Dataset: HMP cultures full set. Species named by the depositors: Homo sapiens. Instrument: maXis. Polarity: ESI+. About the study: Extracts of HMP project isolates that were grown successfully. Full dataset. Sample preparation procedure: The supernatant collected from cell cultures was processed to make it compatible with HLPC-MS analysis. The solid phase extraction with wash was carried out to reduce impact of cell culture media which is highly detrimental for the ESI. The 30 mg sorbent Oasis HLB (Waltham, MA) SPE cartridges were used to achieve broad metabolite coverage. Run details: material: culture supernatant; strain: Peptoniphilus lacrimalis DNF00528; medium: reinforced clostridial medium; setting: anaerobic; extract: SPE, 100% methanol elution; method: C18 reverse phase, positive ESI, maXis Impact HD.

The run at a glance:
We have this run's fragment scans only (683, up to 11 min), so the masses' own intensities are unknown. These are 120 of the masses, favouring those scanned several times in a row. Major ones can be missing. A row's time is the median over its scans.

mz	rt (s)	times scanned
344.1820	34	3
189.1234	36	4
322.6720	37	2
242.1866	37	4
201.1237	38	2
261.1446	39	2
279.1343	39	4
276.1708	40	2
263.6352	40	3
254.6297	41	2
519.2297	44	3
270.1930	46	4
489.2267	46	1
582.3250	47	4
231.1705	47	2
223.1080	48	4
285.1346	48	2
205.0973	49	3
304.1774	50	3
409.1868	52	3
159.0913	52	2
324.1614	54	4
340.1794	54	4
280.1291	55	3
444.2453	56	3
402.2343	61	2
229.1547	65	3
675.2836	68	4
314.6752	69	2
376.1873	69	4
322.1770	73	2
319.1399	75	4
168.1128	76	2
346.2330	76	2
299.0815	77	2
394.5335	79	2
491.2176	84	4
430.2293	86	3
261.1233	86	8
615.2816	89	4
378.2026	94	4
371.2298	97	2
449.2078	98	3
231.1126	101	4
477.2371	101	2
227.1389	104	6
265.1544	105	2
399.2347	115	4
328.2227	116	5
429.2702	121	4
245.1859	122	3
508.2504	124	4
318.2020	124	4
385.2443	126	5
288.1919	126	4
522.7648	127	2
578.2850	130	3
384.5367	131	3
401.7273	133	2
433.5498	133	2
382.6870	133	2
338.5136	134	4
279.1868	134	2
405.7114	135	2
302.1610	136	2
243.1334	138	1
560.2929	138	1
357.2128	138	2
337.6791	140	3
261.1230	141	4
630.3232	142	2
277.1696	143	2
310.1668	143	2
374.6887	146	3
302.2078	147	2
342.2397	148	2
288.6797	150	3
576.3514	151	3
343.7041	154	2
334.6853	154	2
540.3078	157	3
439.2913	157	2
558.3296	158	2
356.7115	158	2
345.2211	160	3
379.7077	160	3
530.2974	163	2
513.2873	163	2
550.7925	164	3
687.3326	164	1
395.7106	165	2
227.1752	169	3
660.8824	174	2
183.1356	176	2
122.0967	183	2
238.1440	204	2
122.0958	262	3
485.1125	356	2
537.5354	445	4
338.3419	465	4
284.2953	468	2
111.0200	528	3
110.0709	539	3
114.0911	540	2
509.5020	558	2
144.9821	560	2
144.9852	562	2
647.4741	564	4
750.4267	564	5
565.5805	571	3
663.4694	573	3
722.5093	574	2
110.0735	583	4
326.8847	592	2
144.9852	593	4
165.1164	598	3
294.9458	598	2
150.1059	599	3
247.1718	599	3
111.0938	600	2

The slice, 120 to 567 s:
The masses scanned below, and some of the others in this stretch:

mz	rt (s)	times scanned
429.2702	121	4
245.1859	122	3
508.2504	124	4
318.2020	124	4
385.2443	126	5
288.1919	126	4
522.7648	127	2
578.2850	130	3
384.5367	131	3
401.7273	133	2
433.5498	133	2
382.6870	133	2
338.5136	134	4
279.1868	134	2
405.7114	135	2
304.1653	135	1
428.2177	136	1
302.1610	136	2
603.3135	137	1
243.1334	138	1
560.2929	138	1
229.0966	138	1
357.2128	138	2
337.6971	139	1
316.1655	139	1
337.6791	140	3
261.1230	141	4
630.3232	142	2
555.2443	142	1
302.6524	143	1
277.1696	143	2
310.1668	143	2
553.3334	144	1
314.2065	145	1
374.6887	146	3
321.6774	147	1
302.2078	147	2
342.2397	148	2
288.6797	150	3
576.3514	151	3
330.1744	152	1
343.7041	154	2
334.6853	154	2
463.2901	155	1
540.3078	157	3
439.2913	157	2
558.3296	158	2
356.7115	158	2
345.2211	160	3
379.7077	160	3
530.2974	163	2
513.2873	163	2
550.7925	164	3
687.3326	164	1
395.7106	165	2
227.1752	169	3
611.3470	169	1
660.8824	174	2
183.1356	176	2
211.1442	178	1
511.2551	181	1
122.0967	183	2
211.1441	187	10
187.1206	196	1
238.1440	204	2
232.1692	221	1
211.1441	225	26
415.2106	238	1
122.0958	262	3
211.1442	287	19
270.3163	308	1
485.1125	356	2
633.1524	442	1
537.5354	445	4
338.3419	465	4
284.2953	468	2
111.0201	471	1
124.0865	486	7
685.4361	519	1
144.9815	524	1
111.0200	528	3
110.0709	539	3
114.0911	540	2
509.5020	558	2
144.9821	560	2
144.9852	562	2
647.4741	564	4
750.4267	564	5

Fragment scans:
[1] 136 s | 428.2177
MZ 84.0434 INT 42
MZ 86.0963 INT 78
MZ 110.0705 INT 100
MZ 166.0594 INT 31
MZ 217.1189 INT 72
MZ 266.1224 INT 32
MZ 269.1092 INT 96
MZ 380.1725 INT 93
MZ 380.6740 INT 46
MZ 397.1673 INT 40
By mass alone: 86.0963 C5H12N+. Formula: undetermined. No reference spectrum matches.

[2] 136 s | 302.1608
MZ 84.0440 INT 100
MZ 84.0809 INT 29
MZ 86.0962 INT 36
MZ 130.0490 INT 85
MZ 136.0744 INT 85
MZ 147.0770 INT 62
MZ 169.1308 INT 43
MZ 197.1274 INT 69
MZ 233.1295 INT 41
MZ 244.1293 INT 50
By mass alone: 86.0962 C5H12N+, 84.0809 C5H10N+, 84.0440 C4H6NO+. Formula: undetermined. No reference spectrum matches.

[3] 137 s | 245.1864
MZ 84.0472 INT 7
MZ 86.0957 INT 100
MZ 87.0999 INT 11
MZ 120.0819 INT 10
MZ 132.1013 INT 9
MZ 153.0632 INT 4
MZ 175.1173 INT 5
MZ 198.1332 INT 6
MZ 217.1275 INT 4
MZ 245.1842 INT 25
Ion C12H25N2O3+, likely [M+H]+ of C12H24N2O3; structure open. Class: Carboxylic acids and derivatives. A better scan would help confirm this.
Annotated peaks:
  86.0957 = C5H12N+ loss of C7H13NO3
  132.1013 = C6H14NO2+ loss of C6H11NO
  245.1842 = C12H25N2O3+ (precursor)

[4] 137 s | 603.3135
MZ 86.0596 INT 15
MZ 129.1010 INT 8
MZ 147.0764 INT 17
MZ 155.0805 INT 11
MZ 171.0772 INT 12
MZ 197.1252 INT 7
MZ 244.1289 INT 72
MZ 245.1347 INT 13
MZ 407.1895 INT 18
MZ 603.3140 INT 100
Ion formula probably C29H43N6O8+. A better scan would help confirm this.
Possible structures for C29H42N6O8 [M+H]+ (probability):
  CC(C)C(N)C(=O)N1CCCC1C(=O)NC(Cc1ccc(O)cc1)C(=O)N1CCCC1C(=O)NC(CCC(N)=O)C(=O)O, p=0.25
  CC(C)C(NC(=O)C1CCCN1)C(=O)NC(Cc1ccc(O)cc1)C(=O)NC(CCC(N)=O)C(=O)N1CCCC1C(=O)O (in silico), p=0.07
  something else, p=0.68
Annotated peaks:
  86.0596 = C4H8NO+
  129.1010 = C6H13N2O+
  147.0764 = C5H11N2O3+
  155.0805 = C7H11N2O2+
  171.0772 = C7H11N2O3+
  197.1252 = C5H17N4O4+
  244.1289 = C10H18N3O4+
  603.3140 = C29H43N6O8+ (precursor)

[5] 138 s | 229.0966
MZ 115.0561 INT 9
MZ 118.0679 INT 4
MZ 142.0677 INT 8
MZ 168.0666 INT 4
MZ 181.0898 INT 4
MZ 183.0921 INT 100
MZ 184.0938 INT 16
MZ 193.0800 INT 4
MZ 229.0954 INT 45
[M+H]+ of C13H12N2O2; best candidate, uncertain: CC1=NC(C(=O)O)Cc2c1[nH]c1ccccc21. A better scan would help confirm this.
Possible structures for C13H12N2O2 [M+H]+ (probability):
  CC1=NC(C(=O)O)Cc2c1[nH]c1ccccc21, p=0.67
  something else, p=0.33
Annotated peaks:
  183.0921 = C12H11N2+ loss of CH2O2
  229.0954 = C13H13N2O2+ (precursor)

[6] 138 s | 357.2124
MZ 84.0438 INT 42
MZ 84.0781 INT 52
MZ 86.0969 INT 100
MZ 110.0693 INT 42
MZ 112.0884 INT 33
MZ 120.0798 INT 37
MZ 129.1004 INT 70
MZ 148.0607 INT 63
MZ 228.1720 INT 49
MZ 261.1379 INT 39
Ion C16H29N4O5+, likely [M+H]+ of C16H28N4O5; structure open. A better scan would help confirm this.
Annotated peaks:
  84.0438 = C4H6NO+
  86.0969 = C5H12N+
  120.0798 = C8H10N+
  148.0607 = C5H10NO4+

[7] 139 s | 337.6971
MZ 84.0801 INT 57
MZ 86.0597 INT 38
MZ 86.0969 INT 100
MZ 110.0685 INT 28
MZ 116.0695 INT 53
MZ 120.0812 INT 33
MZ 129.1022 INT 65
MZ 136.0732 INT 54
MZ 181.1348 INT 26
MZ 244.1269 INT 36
By mass alone: 120.0812 C8H10N+, 116.0695 C5H10NO2+, 86.0969 C5H12N+, 86.0597 C4H8NO+, 84.0801 C5H10N+. Formula: undetermined. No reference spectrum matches.

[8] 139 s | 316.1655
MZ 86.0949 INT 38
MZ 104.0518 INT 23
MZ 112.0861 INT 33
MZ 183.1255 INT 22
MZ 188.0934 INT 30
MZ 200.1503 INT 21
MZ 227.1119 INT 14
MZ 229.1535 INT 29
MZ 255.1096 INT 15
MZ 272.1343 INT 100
Ion formula probably C17H22N3O3+. This ion alone may not settle the call.

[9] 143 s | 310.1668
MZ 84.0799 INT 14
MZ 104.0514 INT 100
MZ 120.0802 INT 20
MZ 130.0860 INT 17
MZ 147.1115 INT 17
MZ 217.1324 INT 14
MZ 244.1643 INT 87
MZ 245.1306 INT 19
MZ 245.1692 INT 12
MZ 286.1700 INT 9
By mass alone: 120.0802 C8H10N+, 84.0799 C5H10N+. Formula: undetermined. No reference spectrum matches.

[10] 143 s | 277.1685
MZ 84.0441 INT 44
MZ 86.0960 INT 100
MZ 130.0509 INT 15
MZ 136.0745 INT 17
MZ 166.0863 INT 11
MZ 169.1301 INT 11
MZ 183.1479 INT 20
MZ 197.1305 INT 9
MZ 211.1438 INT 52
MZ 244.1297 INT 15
By mass alone: 86.0960 C5H12N+, 84.0441 C4H6NO+. Formula: undetermined. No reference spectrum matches.

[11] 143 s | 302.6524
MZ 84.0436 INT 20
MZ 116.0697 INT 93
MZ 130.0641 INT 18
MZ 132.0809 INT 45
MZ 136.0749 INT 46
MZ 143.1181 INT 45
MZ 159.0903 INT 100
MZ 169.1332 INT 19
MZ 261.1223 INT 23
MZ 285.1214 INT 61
By mass alone: 84.0436 C4H6NO+. Formula: undetermined. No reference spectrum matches.

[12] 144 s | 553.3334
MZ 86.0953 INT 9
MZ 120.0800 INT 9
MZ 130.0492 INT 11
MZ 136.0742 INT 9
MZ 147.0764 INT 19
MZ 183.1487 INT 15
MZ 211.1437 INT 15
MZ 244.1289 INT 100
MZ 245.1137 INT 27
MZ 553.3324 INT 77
Tentatively CC(C)CC(N)C(=O)N1CCCC1C(=O)NC(C(=O)N1CCCC1C(=O)NC(CCC(N)=O)C(=O)O)C(C)C or a related isomer (C26H44N6O7, [M+H]+).
Annotated peaks:
  86.0953 = C5H12N+
  120.0800 = C8H10N+
  130.0492 = C5H8NO3+
  147.0764 = C5H11N2O3+
  183.1487 = C10H19N2O+
  211.1437 = C11H19N2O2+
  244.1289 = C10H18N3O4+
  553.3324 = C26H45N6O7+ (precursor)

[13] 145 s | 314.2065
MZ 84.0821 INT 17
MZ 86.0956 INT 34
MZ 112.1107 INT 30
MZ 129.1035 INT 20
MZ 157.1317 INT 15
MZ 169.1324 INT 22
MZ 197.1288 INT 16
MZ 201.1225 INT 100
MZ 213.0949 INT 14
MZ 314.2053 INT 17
Ion formula probably C15H28N3O4+. Class: Carboxylic acids and derivatives.
Possible structures for C15H27N3O4 [M+H]+ (probability):
  CC(C)CC(N)C(=O)N1CCC(C(=O)NC(C)C(=O)O)CC1, p=0.08
  CC(C)CC1NC(=O)C(C)OC(=O)C(CCCCN)NC1=O (in silico), p=0.04
  something else, p=0.88
Annotated peaks:
  86.0956 = C5H12N+
  112.1107 = C7H14N+
  169.1324 = C9H17N2O+ loss of C6H11NO3
  197.1288 = C10H17N2O2+ loss of C5H11NO2
  201.1225 = C9H17N2O3+ loss of C6H11NO
  314.2053 = C15H28N3O4+ (precursor)

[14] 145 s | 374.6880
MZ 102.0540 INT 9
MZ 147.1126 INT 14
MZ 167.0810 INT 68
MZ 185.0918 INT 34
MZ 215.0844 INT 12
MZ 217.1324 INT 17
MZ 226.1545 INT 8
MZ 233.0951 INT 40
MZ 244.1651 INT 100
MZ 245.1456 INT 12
By mass alone: 102.0540 C4H8NO2+. Formula: undetermined. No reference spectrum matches.

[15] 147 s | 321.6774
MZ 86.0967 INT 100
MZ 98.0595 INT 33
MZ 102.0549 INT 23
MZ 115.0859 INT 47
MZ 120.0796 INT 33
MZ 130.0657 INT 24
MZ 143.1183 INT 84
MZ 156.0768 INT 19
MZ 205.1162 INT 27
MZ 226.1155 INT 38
By mass alone: 115.0859 C5H11N2O+, 102.0549 C4H8NO2+, 86.0967 C5H12N+. Formula: undetermined. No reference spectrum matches.

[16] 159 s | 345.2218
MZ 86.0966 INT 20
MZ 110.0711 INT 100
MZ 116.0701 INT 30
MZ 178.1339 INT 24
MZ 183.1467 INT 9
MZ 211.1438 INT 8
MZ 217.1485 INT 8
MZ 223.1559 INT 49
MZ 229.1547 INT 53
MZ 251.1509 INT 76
Probably not a sample metabolite as such: magnesium adduct ion, MgC13H34N2O5Na+.

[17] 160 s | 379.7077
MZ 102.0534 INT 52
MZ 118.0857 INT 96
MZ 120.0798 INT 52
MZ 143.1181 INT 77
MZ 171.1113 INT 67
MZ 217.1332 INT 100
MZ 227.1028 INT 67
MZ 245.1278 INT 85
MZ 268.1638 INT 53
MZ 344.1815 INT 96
By mass alone: 143.1181 C7H15N2O+, 118.0857 C5H12NO2+. Formula: undetermined. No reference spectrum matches.

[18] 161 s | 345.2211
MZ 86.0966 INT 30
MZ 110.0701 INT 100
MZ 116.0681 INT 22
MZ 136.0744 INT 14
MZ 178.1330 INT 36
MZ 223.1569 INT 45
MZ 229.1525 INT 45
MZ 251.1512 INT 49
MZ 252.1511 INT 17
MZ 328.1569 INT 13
By mass alone: 86.0966 C5H12N+. Formula: undetermined. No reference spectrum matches.

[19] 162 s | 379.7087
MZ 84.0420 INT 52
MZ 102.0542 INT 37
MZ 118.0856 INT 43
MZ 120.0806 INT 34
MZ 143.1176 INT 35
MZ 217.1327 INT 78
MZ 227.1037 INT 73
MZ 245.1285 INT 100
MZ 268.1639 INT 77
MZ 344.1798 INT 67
By mass alone: 120.0806 C8H10N+, 118.0856 C5H12NO2+, 102.0542 C4H8NO2+. Formula: undetermined. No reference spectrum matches.

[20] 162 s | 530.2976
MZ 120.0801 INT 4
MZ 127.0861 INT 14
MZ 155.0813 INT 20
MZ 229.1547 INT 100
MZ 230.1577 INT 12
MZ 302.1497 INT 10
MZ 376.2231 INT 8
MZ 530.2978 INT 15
Ion C27H40N5O6+, likely [M+H]+ of C27H39N5O6; structure open. Class: Polypeptides.
Possible structures for C27H39N5O6 [M+H]+ (probability):
  CCC(C)C(NC(=O)C1CCCN1C(=O)C(Cc1ccccc1)NC(=O)C1CCCN1C(=O)CN)C(=O)O, p=0.49
  CC(C)CC(NC(=O)C1CCCN1C(=O)C(Cc1ccccc1)NC(=O)C1CCCN1C(=O)CN)C(=O)O, p=0.21
  something else, p=0.30
Annotated peaks:
  120.0801 = C8H10N+
  127.0861 = C6H11N2O+
  155.0813 = C7H11N2O2+
  229.1547 = C11H21N2O3+
  302.1497 = C16H20N3O3+
  530.2978 = C27H40N5O6+ (precursor)

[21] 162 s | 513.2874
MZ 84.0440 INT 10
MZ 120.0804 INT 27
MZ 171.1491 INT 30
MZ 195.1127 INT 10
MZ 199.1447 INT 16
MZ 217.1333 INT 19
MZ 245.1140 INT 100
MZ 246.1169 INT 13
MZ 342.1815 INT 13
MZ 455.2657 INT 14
By mass alone: 120.0804 C8H10N+, 84.0440 C4H6NO+. Formula: undetermined. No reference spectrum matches.

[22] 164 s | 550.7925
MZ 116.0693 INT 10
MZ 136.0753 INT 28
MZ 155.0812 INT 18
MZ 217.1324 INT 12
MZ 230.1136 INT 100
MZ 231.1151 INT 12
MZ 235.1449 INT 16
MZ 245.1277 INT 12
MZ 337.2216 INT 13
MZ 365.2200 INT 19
By mass alone: 116.0693 C5H10NO2+. Formula: undetermined. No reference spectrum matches.

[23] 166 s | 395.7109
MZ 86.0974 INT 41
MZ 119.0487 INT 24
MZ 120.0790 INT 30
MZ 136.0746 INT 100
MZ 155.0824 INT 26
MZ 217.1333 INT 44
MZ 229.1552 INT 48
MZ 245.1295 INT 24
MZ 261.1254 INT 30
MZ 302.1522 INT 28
By mass alone: 86.0974 C5H12N+. Formula: undetermined. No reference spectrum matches.

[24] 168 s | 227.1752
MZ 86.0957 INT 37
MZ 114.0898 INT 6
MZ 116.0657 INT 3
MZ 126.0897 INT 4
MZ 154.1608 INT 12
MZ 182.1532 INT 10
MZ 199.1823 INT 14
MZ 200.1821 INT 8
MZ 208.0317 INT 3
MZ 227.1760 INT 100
Composition C12H23N2O2+; not identified further. Class: Carboxylic acids and derivatives. A better scan would help confirm this.
Possible structures (probability):
  Leucylleucine, CC(C)CC(N)C(=O)NC(CC(C)C)C(=O)O as [M+H-H2O]+, p=0.21
  Cyclo(L-leucyl-leucyl), CC(C)CC1NC(=O)C(CC(C)C)NC1=O as [M+H]+, p=0.05
  Cyclo-(Leu-Ile), CCC(C)C1N=C(O)C(CC(C)C)N=C1O as [M+H]+, p=0.05
  something else, p=0.69
Annotated peaks:
  86.0957 = C5H12N+ loss of C7H11NO2
  114.0898 = C6H12NO+ loss of C6H11NO
  182.1532 = C11H20NO+ loss of CH3NO
  227.1760 = C12H23N2O2+ (precursor)

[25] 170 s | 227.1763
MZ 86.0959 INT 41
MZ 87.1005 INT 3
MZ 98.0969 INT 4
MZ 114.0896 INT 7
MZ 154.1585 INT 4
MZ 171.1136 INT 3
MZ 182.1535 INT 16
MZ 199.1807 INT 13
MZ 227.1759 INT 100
Ion C12H23N2O2+, likely [M+H]+ of C12H22N2O2; structure open.
Possible structures for C12H22N2O2 [M+H]+ (probability):
  Cyclo(L-leucyl-leucyl), CC(C)CC1NC(=O)C(CC(C)C)NC1=O, p=0.51
  Cyclo-(Leu-Ile), CCC(C)C1N=C(O)C(CC(C)C)N=C1O, p=0.04
  something else, p=0.45
Annotated peaks:
  86.0959 = C5H12N+ loss of C7H11NO2
  98.0969 = C6H12N+ loss of C6H11NO2
  154.1585 = C10H20N+ loss of C2H3NO2
  171.1136 = C8H15N2O2+ loss of C4H8
  182.1535 = C11H20NO+ loss of CH3NO
  199.1807 = C11H23N2O+ loss of CO
  227.1759 = C12H23N2O2+ (precursor)

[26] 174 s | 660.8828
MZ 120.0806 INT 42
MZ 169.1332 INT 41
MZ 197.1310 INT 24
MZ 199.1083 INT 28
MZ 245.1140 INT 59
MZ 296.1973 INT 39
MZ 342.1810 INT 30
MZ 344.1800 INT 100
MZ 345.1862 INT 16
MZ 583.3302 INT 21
By mass alone: 120.0806 C8H10N+. Formula: undetermined. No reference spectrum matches.

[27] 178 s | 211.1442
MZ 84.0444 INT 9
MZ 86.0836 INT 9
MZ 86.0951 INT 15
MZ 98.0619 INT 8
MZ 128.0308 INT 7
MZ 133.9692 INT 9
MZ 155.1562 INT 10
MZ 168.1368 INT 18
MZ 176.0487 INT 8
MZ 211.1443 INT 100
Ion C11H19N2O2+, likely [M+H]+ of C11H18N2O2; structure open.

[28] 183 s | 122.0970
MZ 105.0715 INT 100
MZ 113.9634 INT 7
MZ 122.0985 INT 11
Ion formula probably C8H12N+. A better scan would help confirm this.

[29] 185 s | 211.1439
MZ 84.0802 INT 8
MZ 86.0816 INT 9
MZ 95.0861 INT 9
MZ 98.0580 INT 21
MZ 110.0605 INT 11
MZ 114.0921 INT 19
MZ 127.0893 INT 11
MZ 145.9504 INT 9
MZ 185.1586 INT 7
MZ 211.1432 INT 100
Ion C11H19N2O2+, likely [M+H]+ of C11H18N2O2; structure open.

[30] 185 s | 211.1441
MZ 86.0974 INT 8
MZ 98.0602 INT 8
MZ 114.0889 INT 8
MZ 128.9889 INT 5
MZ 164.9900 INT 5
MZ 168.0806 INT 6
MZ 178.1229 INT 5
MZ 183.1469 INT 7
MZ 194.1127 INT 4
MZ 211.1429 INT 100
Ion C11H19N2O2+, likely [M+H]+ of C11H18N2O2; structure open.

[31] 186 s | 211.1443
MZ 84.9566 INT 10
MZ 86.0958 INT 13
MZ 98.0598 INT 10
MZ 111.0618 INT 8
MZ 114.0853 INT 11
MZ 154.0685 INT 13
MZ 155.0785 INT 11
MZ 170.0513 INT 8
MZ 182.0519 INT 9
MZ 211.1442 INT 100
Composition C11H19N2O2+; not identified further.

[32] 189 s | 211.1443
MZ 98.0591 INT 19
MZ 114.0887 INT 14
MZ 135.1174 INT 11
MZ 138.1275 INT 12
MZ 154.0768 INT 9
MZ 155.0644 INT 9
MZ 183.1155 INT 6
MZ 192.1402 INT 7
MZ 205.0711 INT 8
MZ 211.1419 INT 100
Tentatively Cyclo(proline-leucine), CC(C)CC1NC(=O)C2CCCN2C1=O or a related isomer (C11H18N2O2, [M+H]+).

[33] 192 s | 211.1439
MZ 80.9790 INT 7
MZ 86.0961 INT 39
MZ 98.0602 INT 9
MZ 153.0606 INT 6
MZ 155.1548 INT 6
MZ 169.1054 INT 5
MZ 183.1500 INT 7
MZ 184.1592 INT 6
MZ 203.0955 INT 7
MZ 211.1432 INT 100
Ion C11H19N2O2+, likely [M+H]+ of C11H18N2O2; structure open. Class: Carboxylic acids and derivatives.
Possible structures for C11H18N2O2 [M+H]+ (probability):
  Cyclo(proline-leucine), CC(C)CC1NC(=O)C2CCCN2C1=O, p=0.22
  CCCCC1NC(=O)C2CCCN2C1=O, p=0.05
  something else, p=0.73
Annotated peaks:
  86.0961 = C5H12N+ loss of C6H7NO2
  98.0602 = C5H8NO+ loss of C6H11NO
  155.1548 = C9H19N2+ loss of C2O2
  183.1500 = C10H19N2O+ loss of CO
  211.1432 = C11H19N2O2+ (precursor)

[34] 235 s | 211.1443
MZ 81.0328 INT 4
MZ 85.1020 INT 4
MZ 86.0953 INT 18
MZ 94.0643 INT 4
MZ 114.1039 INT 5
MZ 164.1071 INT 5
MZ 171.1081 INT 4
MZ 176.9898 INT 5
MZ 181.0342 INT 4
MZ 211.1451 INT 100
Ion C11H19N2O2+, likely [M+H]+ of C11H18N2O2; structure open. Class: Carboxylic acids and derivatives.
Annotated peaks:
  81.0328 = C5H5O+ loss of C6H14N2O
  85.1020 = C6H13+ loss of C5H6N2O2
  86.0953 = C5H12N+ loss of C6H7NO2
  94.0643 = C6H8N+ loss of C5H11NO2
  164.1071 = C10H14NO+ loss of CH5NO
  211.1451 = C11H19N2O2+ (precursor)

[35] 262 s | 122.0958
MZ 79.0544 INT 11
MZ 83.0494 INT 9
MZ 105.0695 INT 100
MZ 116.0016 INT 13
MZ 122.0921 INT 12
Composition C8H12N+; not identified further. Class: Benzene and substituted derivatives.
Annotated peaks:
  79.0544 = C6H7+ loss of C2H5N
  105.0695 = C8H9+ loss of NH3

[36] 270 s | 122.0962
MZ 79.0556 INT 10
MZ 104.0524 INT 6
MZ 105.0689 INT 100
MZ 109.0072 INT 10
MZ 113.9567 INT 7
Composition C8H12N+; not identified further.
Annotated peaks:
  105.0689 = C8H9+ loss of NH3

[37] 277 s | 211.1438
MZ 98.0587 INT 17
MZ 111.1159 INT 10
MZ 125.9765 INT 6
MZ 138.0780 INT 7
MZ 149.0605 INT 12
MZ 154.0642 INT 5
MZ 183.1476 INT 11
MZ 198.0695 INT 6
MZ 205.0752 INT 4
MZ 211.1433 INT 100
Ion C11H19N2O2+, likely [M+H]+ of C11H18N2O2; structure open. Class: Carboxylic acids and derivatives.
Possible structures for C11H18N2O2 [M+H]+ (probability):
  Cyclo(proline-leucine), CC(C)CC1NC(=O)C2CCCN2C1=O, p=0.31
  something else, p=0.69
Annotated peaks:
  98.0587 = C5H8NO+ loss of C6H11NO
  111.1159 = C8H15+ loss of C3H4N2O2
  138.0780 = C7H10N2O+•
  183.1476 = C10H19N2O+ loss of CO
  211.1433 = C11H19N2O2+ (precursor)

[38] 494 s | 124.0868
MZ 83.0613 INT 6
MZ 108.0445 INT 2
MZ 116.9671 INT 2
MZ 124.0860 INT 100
Composition C6H10N3+; not identified further.
Annotated peaks:
  83.0613 = C4H7N2+ loss of C2H3N
  124.0860 = C6H10N3+ (precursor)

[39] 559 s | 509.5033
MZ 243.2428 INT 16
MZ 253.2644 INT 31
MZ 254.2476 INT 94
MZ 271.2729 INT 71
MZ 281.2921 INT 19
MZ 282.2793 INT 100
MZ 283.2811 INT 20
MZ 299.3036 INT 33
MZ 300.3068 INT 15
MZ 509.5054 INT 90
Ion C32H65N2O2+, likely [M+H]+ of C32H64N2O2; structure open. Class: Fatty Acyls.
Possible structures for C32H64N2O2 [M+H]+ (probability):
  N-[2-(tetradecanoylamino)ethyl]hexadecanamide, CCCCCCCCCCCCCCCC(=O)NCCNC(=O)CCCCCCCCCCCCC, p=0.50
  something else, p=0.50
Annotated peaks:
  243.2428 = C14H31N2O+
  253.2644 = C16H33N2+
  254.2476 = C16H32NO+
  271.2729 = C16H35N2O+
  281.2921 = C18H37N2+
  282.2793 = C18H36NO+
  299.3036 = C18H39N2O+
  509.5054 = C32H65N2O2+ (precursor)

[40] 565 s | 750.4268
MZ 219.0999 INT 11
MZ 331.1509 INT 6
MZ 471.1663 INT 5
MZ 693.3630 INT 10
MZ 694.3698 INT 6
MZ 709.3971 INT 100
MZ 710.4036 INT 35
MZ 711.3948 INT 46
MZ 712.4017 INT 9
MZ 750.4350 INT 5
Best formula C42H52FN9O3 as [M+H]+; not identified further.
Annotated peaks:
  331.1509 = C15H19N6O3+
  693.3630 = C39H46FN8O3+ loss of C3H7N
  709.3971 = C40H50FN8O3+ loss of C2H3N
  710.4036 = C40H51FN8O3+•

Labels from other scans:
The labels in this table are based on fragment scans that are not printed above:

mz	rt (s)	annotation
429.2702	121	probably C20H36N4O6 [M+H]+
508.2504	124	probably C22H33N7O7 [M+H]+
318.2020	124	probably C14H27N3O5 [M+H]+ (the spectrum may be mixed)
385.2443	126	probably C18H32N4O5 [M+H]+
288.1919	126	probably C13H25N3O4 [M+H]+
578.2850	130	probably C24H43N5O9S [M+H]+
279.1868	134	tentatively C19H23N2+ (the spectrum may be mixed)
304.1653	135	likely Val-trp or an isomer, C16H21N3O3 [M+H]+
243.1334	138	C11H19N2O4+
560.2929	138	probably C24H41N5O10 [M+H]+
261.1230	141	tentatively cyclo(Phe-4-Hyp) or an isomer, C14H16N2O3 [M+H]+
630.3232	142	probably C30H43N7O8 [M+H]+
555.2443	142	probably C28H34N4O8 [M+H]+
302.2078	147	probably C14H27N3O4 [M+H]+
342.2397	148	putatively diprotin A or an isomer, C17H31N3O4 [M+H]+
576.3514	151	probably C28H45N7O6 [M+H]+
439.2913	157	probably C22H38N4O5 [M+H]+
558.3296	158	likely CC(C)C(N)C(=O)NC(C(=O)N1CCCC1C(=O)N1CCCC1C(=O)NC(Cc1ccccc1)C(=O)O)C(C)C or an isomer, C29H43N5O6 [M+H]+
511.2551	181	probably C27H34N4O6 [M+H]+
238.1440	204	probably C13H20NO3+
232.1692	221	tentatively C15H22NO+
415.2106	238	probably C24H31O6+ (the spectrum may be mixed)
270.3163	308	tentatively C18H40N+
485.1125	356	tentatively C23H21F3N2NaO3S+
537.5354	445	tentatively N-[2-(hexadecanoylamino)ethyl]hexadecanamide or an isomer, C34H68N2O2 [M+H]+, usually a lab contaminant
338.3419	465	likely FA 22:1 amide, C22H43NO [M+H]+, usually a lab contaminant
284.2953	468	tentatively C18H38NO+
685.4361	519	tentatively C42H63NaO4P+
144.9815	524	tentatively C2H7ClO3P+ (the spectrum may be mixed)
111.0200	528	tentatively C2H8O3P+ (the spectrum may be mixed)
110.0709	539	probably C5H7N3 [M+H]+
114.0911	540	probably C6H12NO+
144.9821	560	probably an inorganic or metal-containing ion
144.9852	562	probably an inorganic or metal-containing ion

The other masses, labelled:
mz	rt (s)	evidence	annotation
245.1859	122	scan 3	probably C12H24N2O3 [M+H]+
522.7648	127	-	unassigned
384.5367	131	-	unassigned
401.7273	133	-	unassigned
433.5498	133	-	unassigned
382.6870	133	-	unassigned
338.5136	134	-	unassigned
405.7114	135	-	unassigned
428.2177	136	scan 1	unassigned
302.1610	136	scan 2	unassigned
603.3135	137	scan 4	tentatively C29H43N6O8+
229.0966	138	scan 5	tentatively CC1=NC(C(=O)O)Cc2c1[nH]c1ccccc21, C13H12N2O2 [M+H]+
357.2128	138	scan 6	probably C16H28N4O5 [M+H]+
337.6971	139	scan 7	unassigned
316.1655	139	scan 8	tentatively C17H22N3O3+
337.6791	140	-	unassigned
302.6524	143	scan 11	unassigned
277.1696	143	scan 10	unassigned
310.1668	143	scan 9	unassigned
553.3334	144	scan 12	tentatively CC(C)CC(N)C(=O)N1CCCC1C(=O)NC(C(=O)N1CCCC1C(=O)NC(CCC(N)=O)C(=O)O)C(C)C or an isomer, C26H44N6O7 [M+H]+
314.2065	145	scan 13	tentatively C15H28N3O4+
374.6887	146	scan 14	unassigned
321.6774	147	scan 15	unassigned
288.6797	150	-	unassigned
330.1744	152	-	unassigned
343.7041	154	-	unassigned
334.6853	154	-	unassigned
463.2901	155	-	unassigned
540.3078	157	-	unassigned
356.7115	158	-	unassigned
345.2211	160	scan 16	probably a magnesium adduct ion
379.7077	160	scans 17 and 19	unassigned
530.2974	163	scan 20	probably C27H39N5O6 [M+H]+
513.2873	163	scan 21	unassigned
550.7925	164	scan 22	unassigned
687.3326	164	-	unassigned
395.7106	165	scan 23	unassigned
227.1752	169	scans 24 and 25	probably C12H22N2O2 [M+H]+
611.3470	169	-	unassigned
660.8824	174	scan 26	unassigned
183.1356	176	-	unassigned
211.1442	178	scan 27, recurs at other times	probably C11H18N2O2 [M+H]+ (perhaps background, or a peak's tail)
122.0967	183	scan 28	tentatively C8H12N+
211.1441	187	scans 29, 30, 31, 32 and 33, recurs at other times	tentatively Cyclo(proline-leucine) or an isomer, C11H18N2O2 [M+H]+ (perhaps background, or a peak's tail)
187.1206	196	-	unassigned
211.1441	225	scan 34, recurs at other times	probably C11H18N2O2 [M+H]+ (perhaps background, or a peak's tail)
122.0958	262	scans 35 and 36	C8H12N+
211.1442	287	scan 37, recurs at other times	probably C11H18N2O2 [M+H]+ (perhaps background, or a peak's tail)
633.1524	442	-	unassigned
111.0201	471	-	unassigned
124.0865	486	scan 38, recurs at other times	C6H10N3+ (perhaps background, or a peak's tail)
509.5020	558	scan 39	probably C32H64N2O2 [M+H]+
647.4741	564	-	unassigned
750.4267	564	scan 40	probably C42H52FN9O3 [M+H]+